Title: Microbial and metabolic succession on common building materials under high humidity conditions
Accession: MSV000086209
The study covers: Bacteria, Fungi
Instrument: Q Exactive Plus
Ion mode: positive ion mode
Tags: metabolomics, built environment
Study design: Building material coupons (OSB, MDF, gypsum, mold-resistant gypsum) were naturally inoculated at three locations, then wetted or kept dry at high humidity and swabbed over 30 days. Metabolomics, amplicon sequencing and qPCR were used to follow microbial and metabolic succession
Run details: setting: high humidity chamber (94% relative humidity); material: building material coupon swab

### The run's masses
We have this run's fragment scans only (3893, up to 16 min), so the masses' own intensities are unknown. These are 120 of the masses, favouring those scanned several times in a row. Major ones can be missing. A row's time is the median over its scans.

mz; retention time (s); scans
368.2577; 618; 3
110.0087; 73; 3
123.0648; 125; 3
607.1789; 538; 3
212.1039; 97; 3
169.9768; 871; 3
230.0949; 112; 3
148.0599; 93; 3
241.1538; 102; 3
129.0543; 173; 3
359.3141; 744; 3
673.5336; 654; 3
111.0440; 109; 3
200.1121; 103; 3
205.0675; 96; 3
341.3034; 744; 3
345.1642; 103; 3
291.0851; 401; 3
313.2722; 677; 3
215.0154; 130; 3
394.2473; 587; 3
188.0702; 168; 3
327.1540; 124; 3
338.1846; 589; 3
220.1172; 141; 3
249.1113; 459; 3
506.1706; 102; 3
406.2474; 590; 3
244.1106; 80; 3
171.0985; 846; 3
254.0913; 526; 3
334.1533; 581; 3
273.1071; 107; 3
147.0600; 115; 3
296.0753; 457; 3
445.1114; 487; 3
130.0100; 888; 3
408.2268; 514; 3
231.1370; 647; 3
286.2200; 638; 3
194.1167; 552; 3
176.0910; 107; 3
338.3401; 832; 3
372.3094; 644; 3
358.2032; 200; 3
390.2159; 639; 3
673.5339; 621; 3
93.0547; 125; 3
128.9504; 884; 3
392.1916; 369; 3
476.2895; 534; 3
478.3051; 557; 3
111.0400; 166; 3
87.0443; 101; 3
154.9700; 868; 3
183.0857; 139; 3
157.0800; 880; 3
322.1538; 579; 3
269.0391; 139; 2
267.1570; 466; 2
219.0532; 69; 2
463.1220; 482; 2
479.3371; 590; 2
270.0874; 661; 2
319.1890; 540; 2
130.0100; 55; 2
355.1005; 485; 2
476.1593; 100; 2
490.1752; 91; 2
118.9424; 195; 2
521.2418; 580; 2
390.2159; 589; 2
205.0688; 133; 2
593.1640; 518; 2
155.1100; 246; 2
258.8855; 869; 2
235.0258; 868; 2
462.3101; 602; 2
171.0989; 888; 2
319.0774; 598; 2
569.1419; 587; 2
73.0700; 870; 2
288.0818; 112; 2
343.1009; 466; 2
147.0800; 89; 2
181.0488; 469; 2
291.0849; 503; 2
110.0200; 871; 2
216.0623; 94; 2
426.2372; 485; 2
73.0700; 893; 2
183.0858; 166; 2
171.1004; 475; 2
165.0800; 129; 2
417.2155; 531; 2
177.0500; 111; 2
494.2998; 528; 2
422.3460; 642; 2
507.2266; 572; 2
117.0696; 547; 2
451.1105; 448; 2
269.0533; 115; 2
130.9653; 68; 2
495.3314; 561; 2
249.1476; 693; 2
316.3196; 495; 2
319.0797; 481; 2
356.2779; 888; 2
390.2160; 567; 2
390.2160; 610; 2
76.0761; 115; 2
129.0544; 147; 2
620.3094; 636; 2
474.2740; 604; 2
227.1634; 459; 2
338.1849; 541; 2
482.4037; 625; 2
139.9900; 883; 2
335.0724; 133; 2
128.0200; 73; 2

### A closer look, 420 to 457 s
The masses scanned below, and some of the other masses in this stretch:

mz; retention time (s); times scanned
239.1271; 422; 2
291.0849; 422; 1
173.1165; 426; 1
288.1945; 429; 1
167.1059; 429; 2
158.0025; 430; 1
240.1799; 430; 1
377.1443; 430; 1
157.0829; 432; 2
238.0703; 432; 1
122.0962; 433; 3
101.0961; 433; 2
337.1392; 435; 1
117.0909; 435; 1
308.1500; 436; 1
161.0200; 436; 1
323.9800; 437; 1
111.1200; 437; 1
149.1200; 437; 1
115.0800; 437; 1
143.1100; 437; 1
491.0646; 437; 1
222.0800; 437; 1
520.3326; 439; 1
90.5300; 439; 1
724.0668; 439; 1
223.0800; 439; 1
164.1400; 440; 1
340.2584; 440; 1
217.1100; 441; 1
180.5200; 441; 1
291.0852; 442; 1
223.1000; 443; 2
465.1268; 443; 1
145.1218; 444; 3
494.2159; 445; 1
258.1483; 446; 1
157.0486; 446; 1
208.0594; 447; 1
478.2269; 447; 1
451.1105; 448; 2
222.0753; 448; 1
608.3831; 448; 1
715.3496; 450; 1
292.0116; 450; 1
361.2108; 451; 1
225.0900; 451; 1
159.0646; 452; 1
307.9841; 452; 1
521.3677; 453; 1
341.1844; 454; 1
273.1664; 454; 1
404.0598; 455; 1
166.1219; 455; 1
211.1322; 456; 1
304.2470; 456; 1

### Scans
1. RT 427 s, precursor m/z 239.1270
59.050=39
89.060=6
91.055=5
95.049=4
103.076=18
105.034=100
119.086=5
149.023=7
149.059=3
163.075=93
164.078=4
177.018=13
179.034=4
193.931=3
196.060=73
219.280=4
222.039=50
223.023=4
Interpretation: Best ion formula, uncertain: C13H19O4+. Estimated probability 0.62.
Possible structures for C13H18O4 [M+H]+ (probability):
- 2-(2-hydroxypropoxy)propyl benzoate, CC(O)COC(C)COC(=O)c1ccccc1 0.06
- 2-(1-hydroxypropan-2-yloxy)propyl benzoate, CC(CO)OC(C)COC(=O)c1ccccc1 0.05
- 1-(2-hydroxypropoxy)propan-2-yl benzoate, CC(O)COCC(C)OC(=O)c1ccccc1 0.05
- something else 0.84
Annotated peaks:
- 59.050 C3H7O+
- 89.060 C4H9O2+
- 91.055 C7H7+
- 103.076 C5H11O2+
- 105.034 C7H5O+
- 119.086 C9H11+
- 163.075 C10H11O2+

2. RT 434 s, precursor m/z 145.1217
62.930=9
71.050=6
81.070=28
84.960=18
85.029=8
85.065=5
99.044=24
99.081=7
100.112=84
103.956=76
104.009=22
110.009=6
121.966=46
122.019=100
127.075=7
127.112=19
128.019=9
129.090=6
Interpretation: Ion C8H17O2+, likely [M+H]+ of C8H16O2; structure open. Much of the strong signal is not assigned to this ion.

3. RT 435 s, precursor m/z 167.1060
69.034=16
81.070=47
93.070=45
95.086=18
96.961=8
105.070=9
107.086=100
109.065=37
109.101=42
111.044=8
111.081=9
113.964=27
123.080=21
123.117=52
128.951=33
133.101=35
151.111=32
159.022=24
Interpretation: Ion C10H15O2+, likely [M+H]+ of C10H14O2; structure open. Estimated probability 0.74.
Possible structures for C10H14O2 [M+H]+ (probability):
- Nepetalactone, CC1=COC(=O)C2C(C)CCC12 0.07
- Wine lactone, CC1=CC2OC(=O)C(C)C2CC1 0.04
- something else 0.89
Annotated peaks:
- 69.034 C4H5O+
- 81.070 C6H9+
- 93.070 C7H9+
- 95.086 C7H11+
- 105.070 C8H9+
- 107.086 C8H11+
- 109.065 C7H9O+
- 109.101 C8H13+
- 111.044 C6H7O2+
- 111.081 C7H11O+
- 123.080 C8H11O+
- 123.117 C9H15+

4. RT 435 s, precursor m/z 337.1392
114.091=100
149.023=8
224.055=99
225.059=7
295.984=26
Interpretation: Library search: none. Formula candidates: C16H21N2O6+ 0.18. Small ions: 114.091 C6H12NO+.

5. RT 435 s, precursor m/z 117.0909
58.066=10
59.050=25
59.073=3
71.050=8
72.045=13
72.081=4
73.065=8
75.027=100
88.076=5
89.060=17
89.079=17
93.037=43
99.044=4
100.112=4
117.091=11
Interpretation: Ion C6H13O2+, likely [M+H]+ of C6H12O2; structure open. Much of the strong signal is not assigned to this ion.

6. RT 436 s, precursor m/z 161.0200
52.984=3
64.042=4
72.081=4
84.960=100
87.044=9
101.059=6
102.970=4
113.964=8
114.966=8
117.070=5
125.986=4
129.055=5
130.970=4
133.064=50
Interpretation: Best ion formula, uncertain: C7H6NaO3+. This ion alone may not settle the call. Much of the strong signal is not assigned to this ion.

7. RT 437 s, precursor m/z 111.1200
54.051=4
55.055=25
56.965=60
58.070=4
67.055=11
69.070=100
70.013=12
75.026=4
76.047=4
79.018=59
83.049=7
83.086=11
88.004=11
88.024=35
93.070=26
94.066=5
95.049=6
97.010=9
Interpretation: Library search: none. Formula: undetermined.

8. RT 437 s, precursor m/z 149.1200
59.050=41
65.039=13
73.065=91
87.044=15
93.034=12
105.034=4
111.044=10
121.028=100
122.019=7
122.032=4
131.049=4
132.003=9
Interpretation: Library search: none. Formula: undetermined.

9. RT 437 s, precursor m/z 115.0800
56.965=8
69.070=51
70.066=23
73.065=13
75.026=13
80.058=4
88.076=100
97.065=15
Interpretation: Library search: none. Formula: undetermined.

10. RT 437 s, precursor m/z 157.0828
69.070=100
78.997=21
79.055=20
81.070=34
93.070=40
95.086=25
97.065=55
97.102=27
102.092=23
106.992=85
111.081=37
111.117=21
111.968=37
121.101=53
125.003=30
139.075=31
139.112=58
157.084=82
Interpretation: Best ion formula, uncertain: C6H14NaO3+. A better scan would help confirm this. Much of the strong signal is not assigned to this ion.

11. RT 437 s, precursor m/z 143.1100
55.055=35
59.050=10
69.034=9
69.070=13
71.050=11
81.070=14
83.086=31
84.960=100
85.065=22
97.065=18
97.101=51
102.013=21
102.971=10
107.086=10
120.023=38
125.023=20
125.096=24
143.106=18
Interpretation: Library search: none. Formula: undetermined.

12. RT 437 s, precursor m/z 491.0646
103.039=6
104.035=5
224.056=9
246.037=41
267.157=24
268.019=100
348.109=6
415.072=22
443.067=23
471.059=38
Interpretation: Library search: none. Formula: undetermined. Precursor loses HF to 471.059. Small ions: 104.035 C3H6NO3+, 103.039 C4H7O3+.

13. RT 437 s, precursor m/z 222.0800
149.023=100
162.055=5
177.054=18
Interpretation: Reads as metal adduct ion. Estimated probability 0.58.

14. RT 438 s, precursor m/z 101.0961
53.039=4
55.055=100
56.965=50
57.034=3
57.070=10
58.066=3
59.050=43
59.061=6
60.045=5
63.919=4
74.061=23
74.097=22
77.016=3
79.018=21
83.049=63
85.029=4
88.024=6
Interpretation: Best ion formula, uncertain: C6H13O+. A better scan would help confirm this.

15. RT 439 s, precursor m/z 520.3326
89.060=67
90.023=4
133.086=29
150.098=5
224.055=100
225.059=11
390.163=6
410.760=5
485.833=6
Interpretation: Best ion formula, uncertain: C22H50NO12+. Estimated probability 0.81.
Annotated peaks:
- 89.060 C4H9O2+
- 133.086 C6H13O3+
- 224.055 C10H10NO5+

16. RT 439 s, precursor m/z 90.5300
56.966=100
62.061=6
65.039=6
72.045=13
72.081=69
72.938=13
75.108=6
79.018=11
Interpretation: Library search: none. Formula: undetermined.

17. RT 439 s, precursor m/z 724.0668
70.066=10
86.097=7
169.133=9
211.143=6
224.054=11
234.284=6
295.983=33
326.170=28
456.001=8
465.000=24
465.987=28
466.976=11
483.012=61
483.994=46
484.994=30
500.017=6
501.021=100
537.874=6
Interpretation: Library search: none. Formula: undetermined. Small ions: 86.097 C5H12N+, 70.066 C4H8N+.

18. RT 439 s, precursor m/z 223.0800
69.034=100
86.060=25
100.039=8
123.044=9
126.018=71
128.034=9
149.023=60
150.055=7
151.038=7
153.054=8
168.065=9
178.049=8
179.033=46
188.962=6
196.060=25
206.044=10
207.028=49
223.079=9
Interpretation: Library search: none. Formula: undetermined. Small ions: 128.034 C5H6NO3+, 126.018 C5H4NO3+, 123.044 C7H7O2+, 100.039 C4H6NO2+, 86.060 C4H8NO+, 69.034 C4H5O+.

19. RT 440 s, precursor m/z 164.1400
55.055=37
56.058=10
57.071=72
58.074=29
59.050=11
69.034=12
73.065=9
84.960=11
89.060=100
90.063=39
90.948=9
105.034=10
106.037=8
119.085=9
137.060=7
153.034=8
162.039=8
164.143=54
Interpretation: Best ion formula, uncertain: C11H18N+.

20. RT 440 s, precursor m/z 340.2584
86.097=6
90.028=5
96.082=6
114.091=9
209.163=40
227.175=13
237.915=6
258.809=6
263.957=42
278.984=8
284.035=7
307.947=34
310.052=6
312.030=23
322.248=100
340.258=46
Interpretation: The ion is C18H34N3O3+. A better scan would help confirm this.

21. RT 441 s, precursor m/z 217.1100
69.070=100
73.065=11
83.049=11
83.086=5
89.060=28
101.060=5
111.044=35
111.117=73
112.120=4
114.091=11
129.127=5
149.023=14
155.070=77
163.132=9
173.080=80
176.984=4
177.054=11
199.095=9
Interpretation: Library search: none. Formula: undetermined. Small ions: 111.117 C8H15+, 83.049 C5H7O+, 73.065 C4H9O+, 69.070 C5H9+.

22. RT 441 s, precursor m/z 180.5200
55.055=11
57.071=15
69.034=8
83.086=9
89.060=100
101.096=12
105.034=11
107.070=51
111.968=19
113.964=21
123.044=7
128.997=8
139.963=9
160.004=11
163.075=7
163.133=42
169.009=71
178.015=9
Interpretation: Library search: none. Formula: undetermined.

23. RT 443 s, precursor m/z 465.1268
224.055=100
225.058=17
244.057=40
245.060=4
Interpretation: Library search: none. Formula candidates: C24H21N2O8+ 0.13.

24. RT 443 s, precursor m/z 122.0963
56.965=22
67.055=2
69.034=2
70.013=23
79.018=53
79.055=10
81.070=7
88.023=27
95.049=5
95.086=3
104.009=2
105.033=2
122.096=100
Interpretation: The ion is C8H12N+. A better scan would help confirm this. Much of the strong signal is not assigned to this ion.

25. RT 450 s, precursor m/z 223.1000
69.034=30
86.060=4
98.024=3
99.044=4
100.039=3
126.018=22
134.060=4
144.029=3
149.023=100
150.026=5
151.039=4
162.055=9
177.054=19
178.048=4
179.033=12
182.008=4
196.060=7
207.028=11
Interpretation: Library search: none. Formula: undetermined.

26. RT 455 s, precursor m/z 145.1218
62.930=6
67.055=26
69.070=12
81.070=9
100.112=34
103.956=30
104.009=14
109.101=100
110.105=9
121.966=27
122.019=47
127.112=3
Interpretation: Ion C8H17O2+, likely [M+H]+ of C8H16O2; structure open. Much of the strong signal is not assigned to this ion.

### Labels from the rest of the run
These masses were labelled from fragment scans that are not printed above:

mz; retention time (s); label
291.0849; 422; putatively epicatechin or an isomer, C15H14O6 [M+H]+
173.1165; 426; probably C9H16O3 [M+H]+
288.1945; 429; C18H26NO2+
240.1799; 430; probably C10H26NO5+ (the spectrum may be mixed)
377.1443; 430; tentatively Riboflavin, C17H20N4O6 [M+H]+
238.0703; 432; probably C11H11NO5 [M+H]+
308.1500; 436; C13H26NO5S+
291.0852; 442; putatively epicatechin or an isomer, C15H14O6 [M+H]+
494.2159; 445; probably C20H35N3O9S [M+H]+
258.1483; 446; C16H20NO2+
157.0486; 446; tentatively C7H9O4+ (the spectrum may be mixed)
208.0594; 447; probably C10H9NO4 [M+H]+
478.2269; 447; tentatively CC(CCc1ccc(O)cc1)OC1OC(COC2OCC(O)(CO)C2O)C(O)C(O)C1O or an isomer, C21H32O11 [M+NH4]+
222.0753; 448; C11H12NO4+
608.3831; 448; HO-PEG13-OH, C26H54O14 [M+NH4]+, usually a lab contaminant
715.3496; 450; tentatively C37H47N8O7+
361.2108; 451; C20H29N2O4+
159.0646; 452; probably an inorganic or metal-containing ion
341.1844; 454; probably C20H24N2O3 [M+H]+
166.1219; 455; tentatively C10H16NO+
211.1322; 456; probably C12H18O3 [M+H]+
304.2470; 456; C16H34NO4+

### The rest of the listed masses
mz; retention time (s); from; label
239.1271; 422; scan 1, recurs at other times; tentatively C13H19O4+ (perhaps background, or a peak's tail)
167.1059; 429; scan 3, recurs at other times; probably C10H14O2 [M+H]+ (perhaps background, or a peak's tail)
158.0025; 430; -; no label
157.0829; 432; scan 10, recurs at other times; tentatively C6H14NaO3+ (the spectrum may be mixed) (perhaps background, or a peak's tail)
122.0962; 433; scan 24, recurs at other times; probably C8H12N+ (the spectrum may be mixed) (perhaps background, or a peak's tail)
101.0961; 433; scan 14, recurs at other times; tentatively C6H13O+ (perhaps background, or a peak's tail)
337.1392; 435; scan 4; no label
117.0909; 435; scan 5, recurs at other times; probably C6H12O2 [M+H]+ (the spectrum may be mixed) (perhaps background, or a peak's tail)
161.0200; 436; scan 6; tentatively C7H6NaO3+ (the spectrum may be mixed)
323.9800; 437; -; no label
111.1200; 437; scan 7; no label
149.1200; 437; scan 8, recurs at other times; no label (perhaps background, or a peak's tail)
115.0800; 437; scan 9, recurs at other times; no label (perhaps background, or a peak's tail)
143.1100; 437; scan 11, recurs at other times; no label (perhaps background, or a peak's tail)
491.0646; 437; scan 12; no label
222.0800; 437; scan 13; probably a metal adduct ion
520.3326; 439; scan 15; tentatively C22H50NO12+
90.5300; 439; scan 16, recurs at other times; no label (perhaps background, or a peak's tail)
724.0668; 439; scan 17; no label
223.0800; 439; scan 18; no label
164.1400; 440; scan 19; tentatively C11H18N+
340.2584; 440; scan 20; probably C18H34N3O3+
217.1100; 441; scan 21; no label
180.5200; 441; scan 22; no label
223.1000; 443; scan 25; no label
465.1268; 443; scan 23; no label
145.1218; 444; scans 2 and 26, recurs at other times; probably C8H16O2 [M+H]+ (the spectrum may be mixed) (perhaps background, or a peak's tail)
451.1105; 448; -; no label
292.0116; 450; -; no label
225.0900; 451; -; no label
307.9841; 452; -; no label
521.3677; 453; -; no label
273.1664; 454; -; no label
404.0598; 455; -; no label